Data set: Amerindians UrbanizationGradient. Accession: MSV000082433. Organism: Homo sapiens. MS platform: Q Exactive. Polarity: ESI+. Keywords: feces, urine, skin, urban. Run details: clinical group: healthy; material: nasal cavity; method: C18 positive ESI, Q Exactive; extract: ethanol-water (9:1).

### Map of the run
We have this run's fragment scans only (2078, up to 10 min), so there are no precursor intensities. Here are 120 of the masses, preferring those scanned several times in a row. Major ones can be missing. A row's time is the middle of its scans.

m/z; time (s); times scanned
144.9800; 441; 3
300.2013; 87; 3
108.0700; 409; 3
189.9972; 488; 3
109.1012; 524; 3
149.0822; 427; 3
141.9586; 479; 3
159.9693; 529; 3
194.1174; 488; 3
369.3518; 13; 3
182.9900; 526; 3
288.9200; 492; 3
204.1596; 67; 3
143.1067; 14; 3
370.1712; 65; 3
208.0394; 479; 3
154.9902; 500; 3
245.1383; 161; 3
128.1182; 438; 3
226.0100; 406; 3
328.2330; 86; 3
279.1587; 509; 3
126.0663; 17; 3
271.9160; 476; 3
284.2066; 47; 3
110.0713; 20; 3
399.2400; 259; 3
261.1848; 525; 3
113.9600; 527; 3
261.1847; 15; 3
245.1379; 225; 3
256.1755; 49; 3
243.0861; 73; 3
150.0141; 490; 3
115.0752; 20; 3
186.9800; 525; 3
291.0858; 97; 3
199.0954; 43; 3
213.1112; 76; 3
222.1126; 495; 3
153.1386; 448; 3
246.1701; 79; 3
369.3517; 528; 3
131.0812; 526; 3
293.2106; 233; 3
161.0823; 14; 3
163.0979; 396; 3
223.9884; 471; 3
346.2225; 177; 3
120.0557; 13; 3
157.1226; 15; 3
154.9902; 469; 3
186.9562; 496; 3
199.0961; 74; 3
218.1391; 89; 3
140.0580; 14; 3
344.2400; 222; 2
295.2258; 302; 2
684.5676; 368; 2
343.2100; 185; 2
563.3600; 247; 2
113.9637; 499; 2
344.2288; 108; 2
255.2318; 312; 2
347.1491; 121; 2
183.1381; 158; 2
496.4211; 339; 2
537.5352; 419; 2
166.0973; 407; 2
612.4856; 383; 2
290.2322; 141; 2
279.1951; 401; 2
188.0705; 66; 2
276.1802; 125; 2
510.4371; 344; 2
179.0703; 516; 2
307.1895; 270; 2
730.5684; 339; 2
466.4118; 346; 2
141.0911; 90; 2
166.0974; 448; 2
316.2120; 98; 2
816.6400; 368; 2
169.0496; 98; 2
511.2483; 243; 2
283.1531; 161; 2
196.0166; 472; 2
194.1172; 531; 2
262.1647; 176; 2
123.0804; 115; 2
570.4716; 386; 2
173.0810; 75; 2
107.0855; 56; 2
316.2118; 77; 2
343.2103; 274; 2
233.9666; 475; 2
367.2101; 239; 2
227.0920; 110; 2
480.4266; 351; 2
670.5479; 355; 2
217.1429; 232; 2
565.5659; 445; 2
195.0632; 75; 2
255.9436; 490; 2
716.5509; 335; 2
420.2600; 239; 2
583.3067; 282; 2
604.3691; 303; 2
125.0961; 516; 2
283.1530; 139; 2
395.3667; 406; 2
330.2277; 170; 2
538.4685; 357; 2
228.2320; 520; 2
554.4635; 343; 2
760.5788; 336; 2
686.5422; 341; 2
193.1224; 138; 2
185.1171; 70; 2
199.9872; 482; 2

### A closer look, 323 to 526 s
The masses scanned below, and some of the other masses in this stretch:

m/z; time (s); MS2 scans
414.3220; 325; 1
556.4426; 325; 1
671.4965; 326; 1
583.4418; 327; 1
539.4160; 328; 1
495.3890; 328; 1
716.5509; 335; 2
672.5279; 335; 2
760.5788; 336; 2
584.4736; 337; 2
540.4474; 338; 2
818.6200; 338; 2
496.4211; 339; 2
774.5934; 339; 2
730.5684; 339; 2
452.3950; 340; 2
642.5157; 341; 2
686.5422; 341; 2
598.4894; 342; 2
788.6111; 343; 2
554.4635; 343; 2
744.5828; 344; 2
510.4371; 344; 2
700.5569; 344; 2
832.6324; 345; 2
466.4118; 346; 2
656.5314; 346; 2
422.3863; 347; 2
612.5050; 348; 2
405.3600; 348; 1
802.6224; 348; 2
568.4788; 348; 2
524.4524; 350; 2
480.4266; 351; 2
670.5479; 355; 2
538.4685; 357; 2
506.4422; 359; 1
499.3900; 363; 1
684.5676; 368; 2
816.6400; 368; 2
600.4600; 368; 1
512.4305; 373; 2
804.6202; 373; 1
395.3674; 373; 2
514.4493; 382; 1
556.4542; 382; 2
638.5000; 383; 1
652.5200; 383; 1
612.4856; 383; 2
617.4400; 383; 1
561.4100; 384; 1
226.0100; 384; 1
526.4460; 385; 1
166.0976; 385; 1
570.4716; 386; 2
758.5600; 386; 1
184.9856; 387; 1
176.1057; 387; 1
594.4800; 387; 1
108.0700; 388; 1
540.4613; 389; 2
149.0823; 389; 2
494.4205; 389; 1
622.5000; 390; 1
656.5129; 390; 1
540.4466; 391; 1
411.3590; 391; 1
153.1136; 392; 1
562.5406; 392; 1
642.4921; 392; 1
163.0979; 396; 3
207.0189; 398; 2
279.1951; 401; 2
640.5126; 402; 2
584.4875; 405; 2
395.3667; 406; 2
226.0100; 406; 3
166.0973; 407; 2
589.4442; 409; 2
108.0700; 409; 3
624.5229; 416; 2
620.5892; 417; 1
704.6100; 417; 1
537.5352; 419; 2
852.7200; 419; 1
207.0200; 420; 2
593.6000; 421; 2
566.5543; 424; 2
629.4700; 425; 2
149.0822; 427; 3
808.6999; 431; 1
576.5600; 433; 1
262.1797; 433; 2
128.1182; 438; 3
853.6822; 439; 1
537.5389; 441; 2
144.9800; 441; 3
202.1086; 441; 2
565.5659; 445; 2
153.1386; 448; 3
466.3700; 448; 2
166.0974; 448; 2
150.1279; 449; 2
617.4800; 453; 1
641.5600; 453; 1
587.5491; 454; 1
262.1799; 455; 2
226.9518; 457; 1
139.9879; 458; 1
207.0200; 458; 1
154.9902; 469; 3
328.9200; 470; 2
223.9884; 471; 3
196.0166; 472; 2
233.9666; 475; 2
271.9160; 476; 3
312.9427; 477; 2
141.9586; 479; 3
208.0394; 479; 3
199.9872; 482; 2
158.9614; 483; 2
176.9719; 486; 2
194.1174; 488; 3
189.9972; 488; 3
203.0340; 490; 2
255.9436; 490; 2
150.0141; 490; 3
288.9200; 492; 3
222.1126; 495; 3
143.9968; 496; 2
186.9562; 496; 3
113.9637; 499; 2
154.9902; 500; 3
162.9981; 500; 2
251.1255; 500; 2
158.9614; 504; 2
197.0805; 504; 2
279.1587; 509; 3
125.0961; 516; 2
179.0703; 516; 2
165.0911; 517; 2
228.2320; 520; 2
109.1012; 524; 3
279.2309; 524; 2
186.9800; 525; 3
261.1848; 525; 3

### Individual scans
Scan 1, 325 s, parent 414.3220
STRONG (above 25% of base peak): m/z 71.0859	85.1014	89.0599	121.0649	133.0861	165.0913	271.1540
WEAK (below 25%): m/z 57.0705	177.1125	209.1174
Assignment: [M+NH4]+ of C23H40O5; a weak lead is nonoxynol 4, CCCCCCCCCc1ccc(OCCOCCOCCOCCO)cc1 or something close to it.
Peaks:
  271.1540 C14H23O5+
  209.1174 C12H17O3+
  165.0913 C10H13O2+
  121.0649 C8H9O+
  85.1014 C6H13+
  71.0859 C5H11+
  57.0705 C4H9+

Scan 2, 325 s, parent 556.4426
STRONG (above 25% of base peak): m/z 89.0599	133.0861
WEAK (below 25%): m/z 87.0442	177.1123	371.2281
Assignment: Likely Octaethylene glycol monododecyl ether, CCCCCCCCCCCCOCCOCCOCCOCCOCCOCCOCCOCCO or a close isomer (C28H58O9, [M+NH4]+). Class: Organooxygen compounds.
Peaks:
  371.2281 C16H35O9+
  177.1123 C8H17O4+
  133.0861 C6H13O3+
  89.0599 C4H9O2+
  87.0442 C4H7O2+

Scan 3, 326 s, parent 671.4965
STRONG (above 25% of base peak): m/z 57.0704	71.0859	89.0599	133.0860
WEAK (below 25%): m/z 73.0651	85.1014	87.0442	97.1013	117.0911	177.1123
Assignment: [M+H]+ of C34H70O12; a weak lead is CCCCCCCCCCCCOCCOCCOCCOCCOCCOCCOCCOCCOCCOCCOCCO or something close to it. Class: Organooxygen compounds.
Peaks:
  177.1123 C8H17O4+
  133.0860 C6H13O3+
  117.0911 C6H13O2+
  97.1013 C7H13+
  89.0599 C4H9O2+
  87.0442 C4H7O2+
  85.1014 C6H13+
  73.0651 C4H9O+
  71.0859 C5H11+
  57.0704 C4H9+

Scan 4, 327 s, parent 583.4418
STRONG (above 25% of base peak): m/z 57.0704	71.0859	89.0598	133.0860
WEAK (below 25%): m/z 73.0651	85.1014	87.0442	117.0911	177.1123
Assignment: Likely Polidocanol, CCCCCCCCCCCCOCCOCCOCCOCCOCCOCCOCCOCCOCCO or a close isomer (C30H62O10, [M+H]+). Class: Organooxygen compounds.
Peaks:
  177.1123 C8H17O4+
  133.0860 C6H13O3+
  117.0911 C6H13O2+
  89.0598 C4H9O2+
  87.0442 C4H7O2+
  85.1014 C6H13+
  73.0651 C4H9O+
  71.0859 C5H11+
  57.0704 C4H9+

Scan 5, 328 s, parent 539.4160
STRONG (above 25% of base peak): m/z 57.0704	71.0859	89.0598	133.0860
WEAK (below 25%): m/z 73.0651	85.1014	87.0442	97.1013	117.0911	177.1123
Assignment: Elutes with scan 2, and the two masses fit one molecule, C28H58O9, as [M+NH4]+ there and [M+H]+ here. Likely Octaethylene glycol monododecyl ether, CCCCCCCCCCCCOCCOCCOCCOCCOCCOCCOCCOCCO or a close isomer (C28H58O9, [M+H]+). Class: Organooxygen compounds.
Peaks:
  177.1123 C8H17O4+
  133.0860 C6H13O3+
  117.0911 C6H13O2+
  97.1013 C7H13+
  89.0598 C4H9O2+
  87.0442 C4H7O2+
  85.1014 C6H13+
  73.0651 C4H9O+
  71.0859 C5H11+
  57.0704 C4H9+

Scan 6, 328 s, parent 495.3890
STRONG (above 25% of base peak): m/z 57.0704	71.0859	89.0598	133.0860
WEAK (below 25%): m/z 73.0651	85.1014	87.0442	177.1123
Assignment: [M+H]+ of C26H54O8; a weak lead is Dodecylheptaglycol, CCCCCCCCCCCCOCCOCCOCCOCCOCCOCCOCCO or something close to it.
Peaks:
  177.1123 C8H17O4+
  133.0860 C6H13O3+
  89.0598 C4H9O2+
  87.0442 C4H7O2+
  85.1014 C6H13+
  73.0651 C4H9O+
  71.0859 C5H11+
  57.0704 C4H9+

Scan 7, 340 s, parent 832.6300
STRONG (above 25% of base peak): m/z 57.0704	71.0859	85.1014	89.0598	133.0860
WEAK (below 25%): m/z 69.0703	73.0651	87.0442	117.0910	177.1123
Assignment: [M+NH4]+ of C42H86O14; a weak lead is CCCCCCCCCCCCCCCCOCCOCCOCCOCCOCCOCCOCCOCCOCCOCCOCCOCCOCCO or something close to it. Class: Organooxygen compounds.
Peaks:
  177.1123 C8H17O4+
  133.0860 C6H13O3+
  117.0910 C6H13O2+
  89.0598 C4H9O2+
  87.0442 C4H7O2+
  85.1014 C6H13+
  73.0651 C4H9O+
  71.0859 C5H11+
  69.0703 C5H9+
  57.0704 C4H9+

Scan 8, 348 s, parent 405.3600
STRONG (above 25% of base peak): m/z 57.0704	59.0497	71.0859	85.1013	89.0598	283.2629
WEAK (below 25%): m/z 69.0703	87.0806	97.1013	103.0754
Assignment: C23H49O5+; most likely C23H48O5 as [M+H]+. No structure assigned.
Peaks:
  103.0754 C5H11O2+
  97.1013 C7H13+
  87.0806 C5H11O+
  85.1013 C6H13+
  71.0859 C5H11+
  69.0703 C5H9+
  59.0497 C3H7O+
  57.0704 C4H9+

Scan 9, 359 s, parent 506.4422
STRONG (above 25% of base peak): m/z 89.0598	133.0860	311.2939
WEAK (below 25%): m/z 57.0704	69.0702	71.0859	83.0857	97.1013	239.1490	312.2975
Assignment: Ranked ion formulas (unconfirmed): C28H60NO6+ 0.90. Top candidate: [M+NH4]+ of C28H56O6. Under C28H60NO6+: fragment formulas: 239.1490 C10H23O6+, 97.1013 C7H13+, 83.0857 C6H11+, 71.0859 C5H11+, 69.0702 C5H9+, 57.0704 C4H9+.

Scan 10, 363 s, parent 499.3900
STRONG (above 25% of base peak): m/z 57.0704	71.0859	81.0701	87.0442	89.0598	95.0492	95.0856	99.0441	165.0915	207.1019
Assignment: Fragments with one fitting formula: 95.0856 C7H11+, 89.0598 C4H9O2+, 87.0442 C4H7O2+, 81.0701 C6H9+, 71.0859 C5H11+, 57.0704 C4H9+.

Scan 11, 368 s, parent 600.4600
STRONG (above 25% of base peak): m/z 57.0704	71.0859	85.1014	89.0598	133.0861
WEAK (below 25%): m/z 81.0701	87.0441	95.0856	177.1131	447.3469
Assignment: Fragments with one fitting formula: 95.0856 C7H11+, 89.0598 C4H9O2+, 87.0441 C4H7O2+, 85.1014 C6H13+, 81.0701 C6H9+, 71.0859 C5H11+, 57.0704 C4H9+.

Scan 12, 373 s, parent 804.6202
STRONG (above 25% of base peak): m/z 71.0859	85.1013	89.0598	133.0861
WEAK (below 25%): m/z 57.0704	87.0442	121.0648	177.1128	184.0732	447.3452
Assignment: Fragments with one fitting formula: 89.0598 C4H9O2+, 87.0442 C4H7O2+, 85.1013 C6H13+, 71.0859 C5H11+, 57.0704 C4H9+.

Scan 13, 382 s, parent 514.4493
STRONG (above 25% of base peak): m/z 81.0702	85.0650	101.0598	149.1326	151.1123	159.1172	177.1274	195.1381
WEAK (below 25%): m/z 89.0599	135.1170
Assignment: Fragments with one fitting formula: 159.1172 C12H15+, 151.1123 C10H15O+, 149.1326 C11H17+, 135.1170 C10H15+, 89.0599 C4H9O2+, 81.0702 C6H9+.

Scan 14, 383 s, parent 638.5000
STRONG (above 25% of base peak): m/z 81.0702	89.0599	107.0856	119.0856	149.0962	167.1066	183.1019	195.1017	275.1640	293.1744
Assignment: Ion formula probably C37H68NO7+.
Peaks:
  293.1744 C17H25O4+
  275.1640 C17H23O3+
  195.1017 C11H15O3+
  183.1019 C10H15O3+
  167.1066 C10H15O2+
  149.0962 C10H13O+
  119.0856 C9H11+
  107.0856 C8H11+
  81.0702 C6H9+

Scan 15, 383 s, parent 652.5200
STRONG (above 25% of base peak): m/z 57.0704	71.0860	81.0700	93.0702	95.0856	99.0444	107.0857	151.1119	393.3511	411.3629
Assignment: Fragments with one fitting formula: 107.0857 C8H11+, 95.0856 C7H11+, 93.0702 C7H9+, 81.0700 C6H9+, 71.0860 C5H11+, 57.0704 C4H9+.

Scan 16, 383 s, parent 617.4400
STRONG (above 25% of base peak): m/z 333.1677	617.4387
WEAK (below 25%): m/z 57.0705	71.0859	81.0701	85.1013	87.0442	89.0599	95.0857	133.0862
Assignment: C35H62NaO7+; most likely C35H62O7 as [M+Na]+. No structure assigned.
Peaks:
  617.4387 precursor
  333.1677 C17H26NaO5+
  95.0857 C7H11+
  87.0442 C4H7O2+
  85.1013 C6H13+
  81.0701 C6H9+
  71.0859 C5H11+
  57.0705 C4H9+

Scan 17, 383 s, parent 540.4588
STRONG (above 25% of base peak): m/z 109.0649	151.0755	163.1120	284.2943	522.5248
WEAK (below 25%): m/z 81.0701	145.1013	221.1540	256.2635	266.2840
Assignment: Fragments with one fitting formula: 145.1013 C11H13+, 81.0701 C6H9+.

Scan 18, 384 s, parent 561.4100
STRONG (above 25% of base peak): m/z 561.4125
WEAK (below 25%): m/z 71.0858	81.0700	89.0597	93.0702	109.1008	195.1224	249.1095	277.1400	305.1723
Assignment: Ion formula probably C32H58NaO6+. This scan alone may not settle the call.
Peaks:
  561.4125 precursor
  305.1723 C16H26NaO4+
  277.1400 C14H22NaO4+
  249.1095 C12H18NaO4+
  195.1224 C8H19O5+
  109.1008 C8H13+
  93.0702 C7H9+
  81.0700 C6H9+
  71.0858 C5H11+

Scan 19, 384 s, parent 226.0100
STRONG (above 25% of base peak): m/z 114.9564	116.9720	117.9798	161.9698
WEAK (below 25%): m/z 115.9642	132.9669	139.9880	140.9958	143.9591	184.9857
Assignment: Likely inorganic or metal-containing ion.

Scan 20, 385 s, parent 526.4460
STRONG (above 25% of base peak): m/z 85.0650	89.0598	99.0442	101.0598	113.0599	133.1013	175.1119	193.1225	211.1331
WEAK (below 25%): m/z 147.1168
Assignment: Fragments with one fitting formula: 147.1168 C11H15+, 133.1013 C10H13+, 89.0598 C4H9O2+.

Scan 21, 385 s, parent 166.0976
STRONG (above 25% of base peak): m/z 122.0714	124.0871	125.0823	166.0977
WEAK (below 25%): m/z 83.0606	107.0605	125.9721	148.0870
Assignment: C8H12N3O+; most likely C8H11N3O as [M+H]+. No structure assigned.
Peaks:
  166.0977 precursor
  148.0870 C8H10N3+ (loss of H2O)
  124.0871 C6H10N3+ (loss of C2H2O)
  122.0714 C6H8N3+ (loss of C2H4O)
  107.0605 C6H7N2+ (loss of C2H5NO)
  83.0606 C4H7N2+ (loss of C4H5NO)
Ranked candidates for C8H11N3O [M+H]+:
  0.05 N-[(2-methylpyrimidin-4-yl)methyl]acetamide, CC(=O)NCc1ccnc(C)n1
  0.05 CC(=O)Cc1cnc(C)nc1N (in silico)
  0.03 Cc1ncc(CCC=O)c(N)n1 (in silico)
  0.87 not listed

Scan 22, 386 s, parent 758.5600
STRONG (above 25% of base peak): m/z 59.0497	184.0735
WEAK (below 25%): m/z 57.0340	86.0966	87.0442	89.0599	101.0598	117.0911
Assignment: Ranked ion formulas (unconfirmed): C45H76NO8+ 0.13. Fragments with one fitting formula: 89.0599 C4H9O2+, 87.0442 C4H7O2+, 86.0966 C5H12N+, 59.0497 C3H7O+, 57.0340 C3H5O+.

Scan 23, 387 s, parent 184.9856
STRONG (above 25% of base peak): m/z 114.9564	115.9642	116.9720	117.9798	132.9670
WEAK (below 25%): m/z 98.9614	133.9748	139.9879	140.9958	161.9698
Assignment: Likely inorganic or metal-containing ion.

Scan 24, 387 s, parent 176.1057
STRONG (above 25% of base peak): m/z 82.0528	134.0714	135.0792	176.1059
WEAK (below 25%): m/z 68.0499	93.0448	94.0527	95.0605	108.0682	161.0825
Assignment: Ion formula probably C11H14NO+. This spectrum alone may not be enough to confirm it.

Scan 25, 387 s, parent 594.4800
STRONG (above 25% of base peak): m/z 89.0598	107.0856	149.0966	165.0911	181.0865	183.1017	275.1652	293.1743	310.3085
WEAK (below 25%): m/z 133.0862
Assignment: Fragments with one fitting formula: 149.0966 C10H13O+, 107.0856 C8H11+, 89.0598 C4H9O2+.

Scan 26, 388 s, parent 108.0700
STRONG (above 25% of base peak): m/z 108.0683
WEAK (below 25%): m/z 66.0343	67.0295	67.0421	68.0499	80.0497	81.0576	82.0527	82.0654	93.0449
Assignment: Fragments with one fitting formula: 93.0449 C5H5N2+, 80.0497 C5H6N+, 68.0499 C4H6N+, 67.0295 C3H3N2+, 66.0343 C4H4N+.

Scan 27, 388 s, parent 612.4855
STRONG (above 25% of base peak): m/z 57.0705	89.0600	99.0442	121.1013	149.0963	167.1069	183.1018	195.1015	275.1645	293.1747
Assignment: Appears at about the same time as scan 16, and the two masses fit one molecule, C35H62O7, as [M+Na]+ there and [M+NH4]+ here. The ion is then C35H66NO7+.
Peaks:
  293.1747 C17H25O4+
  275.1645 C17H23O3+
  195.1015 C11H15O3+
  183.1018 C10H15O3+
  167.1069 C10H15O2+
  149.0963 C10H13O+
  99.0442 C5H7O2+
  57.0705 C4H9+

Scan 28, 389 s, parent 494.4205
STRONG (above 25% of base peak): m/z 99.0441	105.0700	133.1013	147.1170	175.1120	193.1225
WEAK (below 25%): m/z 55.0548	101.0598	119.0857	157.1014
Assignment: C30H56NO4+; most likely C30H52O4 as [M+NH4]+. No structure assigned.
Peaks:
  193.1225 C12H17O2+
  175.1120 C12H15O+
  157.1014 C12H13+
  147.1170 C11H15+
  133.1013 C10H13+
  119.0857 C9H11+
  105.0700 C8H9+
  101.0598 C5H9O2+
  99.0441 C5H7O2+
  55.0548 C4H7+

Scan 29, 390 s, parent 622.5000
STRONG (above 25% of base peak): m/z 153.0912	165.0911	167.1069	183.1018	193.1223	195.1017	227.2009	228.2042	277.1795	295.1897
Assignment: Unassigned.

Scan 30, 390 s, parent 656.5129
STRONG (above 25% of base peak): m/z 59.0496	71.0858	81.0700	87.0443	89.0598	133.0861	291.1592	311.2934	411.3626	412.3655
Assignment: C37H70NO8+; most likely C37H66O8 as [M+NH4]+. No structure assigned. This scan alone may not settle the call.
Peaks:
  311.2934 C20H39O2+
  291.1592 C17H23O4+
  87.0443 C4H7O2+
  81.0700 C6H9+
  71.0858 C5H11+
  59.0496 C3H7O+

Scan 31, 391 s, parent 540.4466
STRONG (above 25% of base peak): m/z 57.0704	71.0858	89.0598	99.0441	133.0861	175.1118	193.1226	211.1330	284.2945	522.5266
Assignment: Composition C28H62NO8+; not identified further. Class: Organooxygen compounds. This scan alone may not settle the call.
Peaks:
  284.2945 C18H38NO+
  211.1330 C12H19O3+
  193.1226 C12H17O2+
  175.1118 C12H15O+
  99.0441 C5H7O2+
  71.0858 C5H11+
  57.0704 C4H9+

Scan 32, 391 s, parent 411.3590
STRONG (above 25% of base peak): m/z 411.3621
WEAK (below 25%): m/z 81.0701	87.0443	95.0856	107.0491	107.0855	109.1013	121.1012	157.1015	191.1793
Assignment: C29H47O+; most likely C29H46O as [M+H]+. No structure assigned. Class: Steroids and steroid derivatives.
Peaks:
  411.3621 precursor
  191.1793 C14H23+
  157.1015 C12H13+
  109.1013 C8H13+
  107.0855 C8H11+
  107.0491 C7H7O+
  95.0856 C7H11+
  81.0701 C6H9+
Ranked candidates:
  0.32 Stigmasta-3,5-dien-7-one, CCC(CCC(C)C1CCC2C3C(=O)C=C4C=CCCC4(C)C3CCC12C)C(C)C as [M+H]+
  0.06 CCC(CCC(C)C1CCC2C3C(=O)C=C4CC(O)CCC4(C)C3CCC12C)C(C)C as [M+H-H2O]+
  0.04 Stigmasta-4,6-dien-3-one, CCC(CCC(C)C1CCC2C3C=CC4=CC(=O)CCC4(C)C3CCC12C)C(C)C as [M+H]+
  0.58 not listed

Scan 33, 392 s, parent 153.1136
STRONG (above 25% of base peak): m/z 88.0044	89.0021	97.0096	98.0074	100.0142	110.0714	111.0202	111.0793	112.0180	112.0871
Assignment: Ion formula probably C7H13N4+. Much of the strong signal is not assigned to this ion.

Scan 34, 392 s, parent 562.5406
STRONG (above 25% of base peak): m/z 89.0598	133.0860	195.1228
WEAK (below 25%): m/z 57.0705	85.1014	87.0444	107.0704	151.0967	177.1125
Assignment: Fragments with one fitting formula: 107.0704 C4H11O3+, 89.0598 C4H9O2+, 85.1014 C6H13+, 57.0705 C4H9+.

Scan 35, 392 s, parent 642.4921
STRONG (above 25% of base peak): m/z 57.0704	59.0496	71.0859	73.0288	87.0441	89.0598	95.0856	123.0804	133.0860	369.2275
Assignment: Ion formula probably C34H69NNaO8+. Another ion of the same compound would help confirm this.
Peaks:
  369.2275 C18H34NaO6+
  95.0856 C7H11+
  87.0441 C4H7O2+
  73.0288 C3H5O2+
  71.0859 C5H11+
  59.0496 C3H7O+
  57.0704 C4H9+

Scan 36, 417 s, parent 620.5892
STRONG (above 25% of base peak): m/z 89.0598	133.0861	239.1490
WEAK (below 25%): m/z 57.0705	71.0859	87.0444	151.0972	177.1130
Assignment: Fragments with one fitting formula: 89.0598 C4H9O2+, 87.0444 C4H7O2+, 71.0859 C5H11+, 57.0705 C4H9+.

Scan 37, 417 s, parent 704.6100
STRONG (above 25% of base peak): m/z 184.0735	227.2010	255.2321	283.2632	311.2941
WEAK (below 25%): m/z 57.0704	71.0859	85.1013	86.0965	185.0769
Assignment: Fragments with one fitting formula: 86.0965 C5H12N+, 85.1013 C6H13+, 71.0859 C5H11+, 57.0704 C4H9+.

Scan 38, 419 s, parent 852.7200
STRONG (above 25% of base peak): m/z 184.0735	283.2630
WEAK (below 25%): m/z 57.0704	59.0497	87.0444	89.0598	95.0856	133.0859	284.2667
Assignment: Fragments with one fitting formula: 89.0598 C4H9O2+, 87.0444 C4H7O2+, 59.0497 C3H7O+.

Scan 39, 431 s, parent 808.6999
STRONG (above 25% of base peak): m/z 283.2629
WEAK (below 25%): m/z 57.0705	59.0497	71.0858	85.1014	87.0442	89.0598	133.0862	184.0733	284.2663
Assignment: Fragments with one fitting formula: 89.0598 C4H9O2+, 87.0442 C4H7O2+, 59.0497 C3H7O+, 57.0705 C4H9+.

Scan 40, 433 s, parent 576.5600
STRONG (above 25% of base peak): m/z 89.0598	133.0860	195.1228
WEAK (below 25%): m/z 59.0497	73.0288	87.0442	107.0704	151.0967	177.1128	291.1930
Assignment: Ion formula probably C34H74NO5+.
Peaks:
  195.1228 C8H19O5+
  151.0967 C6H15O4+
  107.0704 C4H11O3+
  87.0442 C4H7O2+
  73.0288 C3H5O2+
  59.0497 C3H7O+
Ranked candidates for C34H70O5 [M+NH4]+:
  0.19 CCCCCCCCCCCCCCCCCCCCCCCCCCOCCOCCOCCOCCO (in silico)
  0.81 not listed

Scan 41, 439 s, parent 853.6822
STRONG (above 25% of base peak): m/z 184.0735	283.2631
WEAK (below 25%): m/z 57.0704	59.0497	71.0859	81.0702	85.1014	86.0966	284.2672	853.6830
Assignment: Fragments with one fitting formula: 86.0966 C5H12N+, 85.1014 C6H13+, 81.0702 C6H9+, 71.0859 C5H11+, 59.0497 C3H7O+, 57.0704 C4H9+.

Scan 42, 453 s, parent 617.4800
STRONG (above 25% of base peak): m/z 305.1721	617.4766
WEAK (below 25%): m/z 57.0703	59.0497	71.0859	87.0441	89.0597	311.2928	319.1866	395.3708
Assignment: Fragments with one fitting formula: 89.0597 C4H9O2+, 87.0441 C4H7O2+, 71.0859 C5H11+, 59.0497 C3H7O+, 57.0703 C4H9+.

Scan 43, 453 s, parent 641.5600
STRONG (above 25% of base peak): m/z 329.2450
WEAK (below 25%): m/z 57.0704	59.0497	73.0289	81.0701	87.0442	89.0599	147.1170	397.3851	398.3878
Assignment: Fragments with one fitting formula: 147.1170 C11H15+, 89.0599 C4H9O2+, 87.0442 C4H7O2+, 81.0701 C6H9+, 73.0289 C3H5O2+, 59.0497 C3H7O+, 57.0704 C4H9+.

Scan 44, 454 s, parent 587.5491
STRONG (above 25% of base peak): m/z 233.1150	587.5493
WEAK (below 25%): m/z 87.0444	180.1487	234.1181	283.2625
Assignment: Ion formula probably C36H72N2NaO2+. Another ion of the same compound would help confirm this.

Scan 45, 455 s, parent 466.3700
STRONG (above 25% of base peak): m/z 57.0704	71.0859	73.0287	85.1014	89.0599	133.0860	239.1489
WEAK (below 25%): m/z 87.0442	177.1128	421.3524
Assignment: Fragments with one fitting formula: 89.0599 C4H9O2+, 87.0442 C4H7O2+, 85.1014 C6H13+, 73.0287 C3H5O2+, 71.0859 C5H11+, 57.0704 C4H9+.

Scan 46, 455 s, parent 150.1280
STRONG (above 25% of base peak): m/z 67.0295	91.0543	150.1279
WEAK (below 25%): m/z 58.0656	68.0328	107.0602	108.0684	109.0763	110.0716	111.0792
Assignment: Composition C10H16N+; not identified further.

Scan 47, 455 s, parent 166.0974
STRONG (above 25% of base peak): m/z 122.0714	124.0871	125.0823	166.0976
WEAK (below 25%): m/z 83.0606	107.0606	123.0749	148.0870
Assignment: C8H12N3O+; most likely C8H11N3O as [M+H]+. No structure assigned.
Peaks:
  166.0976 precursor
  148.0870 C8H10N3+ (loss of H2O)
  124.0871 C6H10N3+ (loss of C2H2O)
  122.0714 C6H8N3+ (loss of C2H4O)
  107.0606 C6H7N2+ (loss of C2H5NO)
  83.0606 C4H7N2+ (loss of C4H5NO)
Ranked candidates for C8H11N3O [M+H]+:
  0.05 N-[(2-methylpyrimidin-4-yl)methyl]acetamide, CC(=O)NCc1ccnc(C)n1
  0.05 CC(=O)Cc1cnc(C)nc1N (in silico)
  0.03 Cc1ncc(CCC=O)c(N)n1 (in silico)
  0.87 not listed

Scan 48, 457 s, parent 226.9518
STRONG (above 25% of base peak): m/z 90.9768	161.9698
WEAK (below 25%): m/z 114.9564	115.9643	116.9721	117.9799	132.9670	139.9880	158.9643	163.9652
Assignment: Likely salt cluster ion.

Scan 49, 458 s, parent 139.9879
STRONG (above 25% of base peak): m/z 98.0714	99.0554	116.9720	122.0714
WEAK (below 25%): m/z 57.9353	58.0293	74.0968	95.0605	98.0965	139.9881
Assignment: Likely inorganic or metal-containing ion. This scan alone may not settle the call.

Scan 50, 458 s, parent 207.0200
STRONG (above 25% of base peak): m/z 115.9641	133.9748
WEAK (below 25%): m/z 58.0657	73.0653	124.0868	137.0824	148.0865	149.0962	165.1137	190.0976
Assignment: Likely inorganic or metal-containing ion. This scan alone may not settle the call.

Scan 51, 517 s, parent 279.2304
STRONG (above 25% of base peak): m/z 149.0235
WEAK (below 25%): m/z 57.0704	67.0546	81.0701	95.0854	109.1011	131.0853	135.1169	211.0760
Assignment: Ion formula probably C18H31O2+. Much of the strong signal is not assigned to this ion.

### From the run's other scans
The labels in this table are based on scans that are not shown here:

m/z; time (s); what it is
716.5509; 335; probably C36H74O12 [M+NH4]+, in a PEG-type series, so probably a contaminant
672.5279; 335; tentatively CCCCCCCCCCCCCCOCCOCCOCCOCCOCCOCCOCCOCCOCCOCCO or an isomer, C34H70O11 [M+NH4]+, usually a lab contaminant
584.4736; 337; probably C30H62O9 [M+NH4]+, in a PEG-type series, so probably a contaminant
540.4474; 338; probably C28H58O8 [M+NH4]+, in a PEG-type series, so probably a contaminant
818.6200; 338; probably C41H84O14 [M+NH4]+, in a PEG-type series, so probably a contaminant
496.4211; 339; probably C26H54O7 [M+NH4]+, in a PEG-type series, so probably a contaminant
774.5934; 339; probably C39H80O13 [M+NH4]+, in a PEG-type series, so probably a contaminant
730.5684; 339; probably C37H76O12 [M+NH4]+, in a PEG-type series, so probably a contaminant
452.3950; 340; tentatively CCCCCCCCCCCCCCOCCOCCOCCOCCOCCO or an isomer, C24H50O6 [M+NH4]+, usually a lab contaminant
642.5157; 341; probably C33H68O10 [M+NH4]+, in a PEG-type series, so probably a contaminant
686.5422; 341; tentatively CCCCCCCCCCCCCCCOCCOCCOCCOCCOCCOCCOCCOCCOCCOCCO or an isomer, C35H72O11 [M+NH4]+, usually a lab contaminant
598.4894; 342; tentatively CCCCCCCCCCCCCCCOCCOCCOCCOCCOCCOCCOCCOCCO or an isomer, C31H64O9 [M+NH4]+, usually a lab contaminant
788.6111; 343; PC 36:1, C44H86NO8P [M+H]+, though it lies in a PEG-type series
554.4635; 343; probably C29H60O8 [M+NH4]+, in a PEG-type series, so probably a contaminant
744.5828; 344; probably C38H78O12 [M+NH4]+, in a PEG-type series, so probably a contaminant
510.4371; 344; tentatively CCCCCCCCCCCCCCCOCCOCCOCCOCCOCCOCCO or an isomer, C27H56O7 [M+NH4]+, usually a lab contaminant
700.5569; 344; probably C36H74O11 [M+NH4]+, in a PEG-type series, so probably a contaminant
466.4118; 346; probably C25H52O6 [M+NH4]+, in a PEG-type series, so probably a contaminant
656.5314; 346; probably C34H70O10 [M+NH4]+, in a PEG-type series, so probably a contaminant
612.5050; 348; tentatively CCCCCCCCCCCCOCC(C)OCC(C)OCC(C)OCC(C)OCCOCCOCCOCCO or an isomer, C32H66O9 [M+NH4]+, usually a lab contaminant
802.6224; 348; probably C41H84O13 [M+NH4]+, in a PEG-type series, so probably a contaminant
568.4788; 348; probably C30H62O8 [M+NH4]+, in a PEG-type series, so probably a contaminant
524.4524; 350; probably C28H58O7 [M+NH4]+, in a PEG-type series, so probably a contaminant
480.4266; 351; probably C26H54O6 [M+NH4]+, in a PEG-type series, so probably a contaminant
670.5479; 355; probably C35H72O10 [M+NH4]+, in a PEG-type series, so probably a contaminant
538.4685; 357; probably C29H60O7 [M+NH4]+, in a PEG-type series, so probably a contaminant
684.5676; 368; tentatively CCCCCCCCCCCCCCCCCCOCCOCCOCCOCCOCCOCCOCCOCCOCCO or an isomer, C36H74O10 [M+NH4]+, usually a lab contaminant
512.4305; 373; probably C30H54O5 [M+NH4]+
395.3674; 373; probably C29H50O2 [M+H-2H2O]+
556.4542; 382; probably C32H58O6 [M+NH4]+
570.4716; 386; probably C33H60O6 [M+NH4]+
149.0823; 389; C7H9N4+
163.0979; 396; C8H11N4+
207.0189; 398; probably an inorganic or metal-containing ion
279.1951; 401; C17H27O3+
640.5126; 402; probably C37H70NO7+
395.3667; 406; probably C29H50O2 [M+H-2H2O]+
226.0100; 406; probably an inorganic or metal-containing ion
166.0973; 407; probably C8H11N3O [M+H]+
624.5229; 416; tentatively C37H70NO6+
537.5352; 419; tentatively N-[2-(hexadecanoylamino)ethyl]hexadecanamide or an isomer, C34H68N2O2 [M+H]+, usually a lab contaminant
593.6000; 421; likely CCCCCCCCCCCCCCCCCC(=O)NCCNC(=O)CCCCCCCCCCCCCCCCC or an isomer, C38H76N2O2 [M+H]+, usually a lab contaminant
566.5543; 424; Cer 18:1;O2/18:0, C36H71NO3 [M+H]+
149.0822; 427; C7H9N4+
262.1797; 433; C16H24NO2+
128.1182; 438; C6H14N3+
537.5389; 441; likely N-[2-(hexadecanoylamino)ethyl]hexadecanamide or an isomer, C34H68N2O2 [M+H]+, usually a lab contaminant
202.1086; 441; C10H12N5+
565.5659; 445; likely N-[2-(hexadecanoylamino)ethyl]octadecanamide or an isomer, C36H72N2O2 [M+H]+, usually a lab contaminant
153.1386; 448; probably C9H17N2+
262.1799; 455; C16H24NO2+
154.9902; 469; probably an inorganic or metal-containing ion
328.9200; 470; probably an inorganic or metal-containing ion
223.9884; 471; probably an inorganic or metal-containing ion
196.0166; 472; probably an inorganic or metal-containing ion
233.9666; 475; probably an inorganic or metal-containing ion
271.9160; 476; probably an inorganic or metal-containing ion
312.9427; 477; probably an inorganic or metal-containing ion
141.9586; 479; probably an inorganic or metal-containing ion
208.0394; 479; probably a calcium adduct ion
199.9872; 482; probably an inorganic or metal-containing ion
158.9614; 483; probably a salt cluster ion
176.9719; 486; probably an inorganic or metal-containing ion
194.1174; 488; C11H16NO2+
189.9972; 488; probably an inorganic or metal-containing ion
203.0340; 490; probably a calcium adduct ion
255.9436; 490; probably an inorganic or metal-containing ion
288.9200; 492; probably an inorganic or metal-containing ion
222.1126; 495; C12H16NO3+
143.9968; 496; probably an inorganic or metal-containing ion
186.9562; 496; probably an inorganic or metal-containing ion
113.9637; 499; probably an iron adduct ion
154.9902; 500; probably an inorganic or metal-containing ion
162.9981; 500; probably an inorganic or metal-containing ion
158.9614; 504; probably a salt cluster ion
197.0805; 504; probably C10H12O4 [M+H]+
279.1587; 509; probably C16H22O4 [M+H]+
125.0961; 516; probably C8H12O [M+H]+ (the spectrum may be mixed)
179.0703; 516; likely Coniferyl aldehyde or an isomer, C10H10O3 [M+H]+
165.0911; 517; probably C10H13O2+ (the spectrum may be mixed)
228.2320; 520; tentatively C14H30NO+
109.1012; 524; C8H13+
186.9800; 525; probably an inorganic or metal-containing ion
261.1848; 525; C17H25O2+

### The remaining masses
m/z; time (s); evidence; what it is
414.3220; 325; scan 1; tentatively nonoxynol 4 or an isomer, C23H40O5 [M+NH4]+, usually a lab contaminant
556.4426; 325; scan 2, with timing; probably [M+NH4]+ of the molecule that gives 539.4160 (likely Octaethylene glycol monododecyl ether or an isomer), usually a lab contaminant
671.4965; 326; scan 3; tentatively CCCCCCCCCCCCOCCOCCOCCOCCOCCOCCOCCOCCOCCOCCOCCO or an isomer, C34H70O12 [M+H]+, usually a lab contaminant
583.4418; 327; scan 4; likely Polidocanol or an isomer, C30H62O10 [M+H]+, usually a lab contaminant
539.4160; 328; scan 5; likely Octaethylene glycol monododecyl ether or an isomer, C28H58O9 [M+H]+, usually a lab contaminant
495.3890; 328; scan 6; tentatively Dodecylheptaglycol or an isomer, C26H54O8 [M+H]+, usually a lab contaminant
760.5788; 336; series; likely a PEG-type polymer or detergent, in a series with steps of C2H4O
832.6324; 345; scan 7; tentatively CCCCCCCCCCCCCCCCOCCOCCOCCOCCOCCOCCOCCOCCOCCOCCOCCOCCOCCO or an isomer, C42H86O14 [M+NH4]+, usually a lab contaminant
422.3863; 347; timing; probably [M+NH4]+ of the molecule that gives 405.3600 (C23H48O5)
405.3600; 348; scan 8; probably C23H48O5 [M+H]+
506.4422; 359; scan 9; no label
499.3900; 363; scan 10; no label
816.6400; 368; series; likely a PEG-type polymer or detergent, in a series with steps of C2H4O
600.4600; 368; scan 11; no label
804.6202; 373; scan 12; no label
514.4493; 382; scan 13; no label
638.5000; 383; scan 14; tentatively C37H68NO7+
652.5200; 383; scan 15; no label
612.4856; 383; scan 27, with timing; probably [M+NH4]+ of the molecule that gives 617.4400 (C35H62O7)
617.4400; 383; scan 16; probably C35H62O7 [M+Na]+
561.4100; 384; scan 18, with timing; probably [M+Na]+ of the molecule that gives 556.4542 (C32H58O6)
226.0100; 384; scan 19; probably an inorganic or metal-containing ion
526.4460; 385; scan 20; no label
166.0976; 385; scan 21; probably C8H11N3O [M+H]+
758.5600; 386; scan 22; no label
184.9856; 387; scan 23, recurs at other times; probably an inorganic or metal-containing ion (perhaps background, or a peak's tail)
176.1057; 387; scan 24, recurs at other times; tentatively C11H14NO+ (perhaps background, or a peak's tail)
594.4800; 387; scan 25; no label
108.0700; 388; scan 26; no label
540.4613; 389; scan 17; no label
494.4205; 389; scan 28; probably C30H52O4 [M+NH4]+
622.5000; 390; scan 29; no label
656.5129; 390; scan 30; probably C37H66O8 [M+NH4]+
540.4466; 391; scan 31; probably C28H62NO8+
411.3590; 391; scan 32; probably C29H46O [M+H]+
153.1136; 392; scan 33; tentatively C7H13N4+ (the spectrum may be mixed)
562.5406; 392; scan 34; no label
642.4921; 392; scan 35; tentatively C34H69NNaO8+
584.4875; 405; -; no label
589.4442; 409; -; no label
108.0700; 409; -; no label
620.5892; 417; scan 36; no label
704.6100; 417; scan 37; no label
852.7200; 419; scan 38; no label
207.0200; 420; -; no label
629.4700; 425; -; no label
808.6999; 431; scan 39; no label
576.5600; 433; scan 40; tentatively C34H74NO5+
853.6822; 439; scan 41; no label
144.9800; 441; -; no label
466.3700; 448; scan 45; no label
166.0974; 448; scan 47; probably C8H11N3O [M+H]+
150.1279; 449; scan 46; probably C10H16N+
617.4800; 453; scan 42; no label
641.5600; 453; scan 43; no label
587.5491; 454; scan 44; tentatively C36H72N2NaO2+
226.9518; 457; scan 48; probably a salt cluster ion
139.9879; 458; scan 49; probably an inorganic or metal-containing ion
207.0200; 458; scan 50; probably an inorganic or metal-containing ion
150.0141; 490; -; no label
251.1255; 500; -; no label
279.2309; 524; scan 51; tentatively C18H31O2+ (the spectrum may be mixed)

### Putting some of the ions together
- At 328 s, 2 masses probably come from one molecule, likely Octaethylene glycol monododecyl ether or an isomer (C28H58O9), usually a lab contaminant: 539.4160 [M+H]+ and 556.4426 [M+NH4]+.
- At 348 s, 2 masses probably come from one molecule, C23H48O5: 405.3600 [M+H]+ and 422.3863 [M+NH4]+.
- At 382 s, 2 masses probably come from one molecule, C32H58O6: 556.4542 [M+NH4]+ and 561.4100 [M+Na]+.
- At 383 s, 2 masses probably come from one molecule, C35H62O7: 617.4400 [M+Na]+ and 612.4856 [M+NH4]+.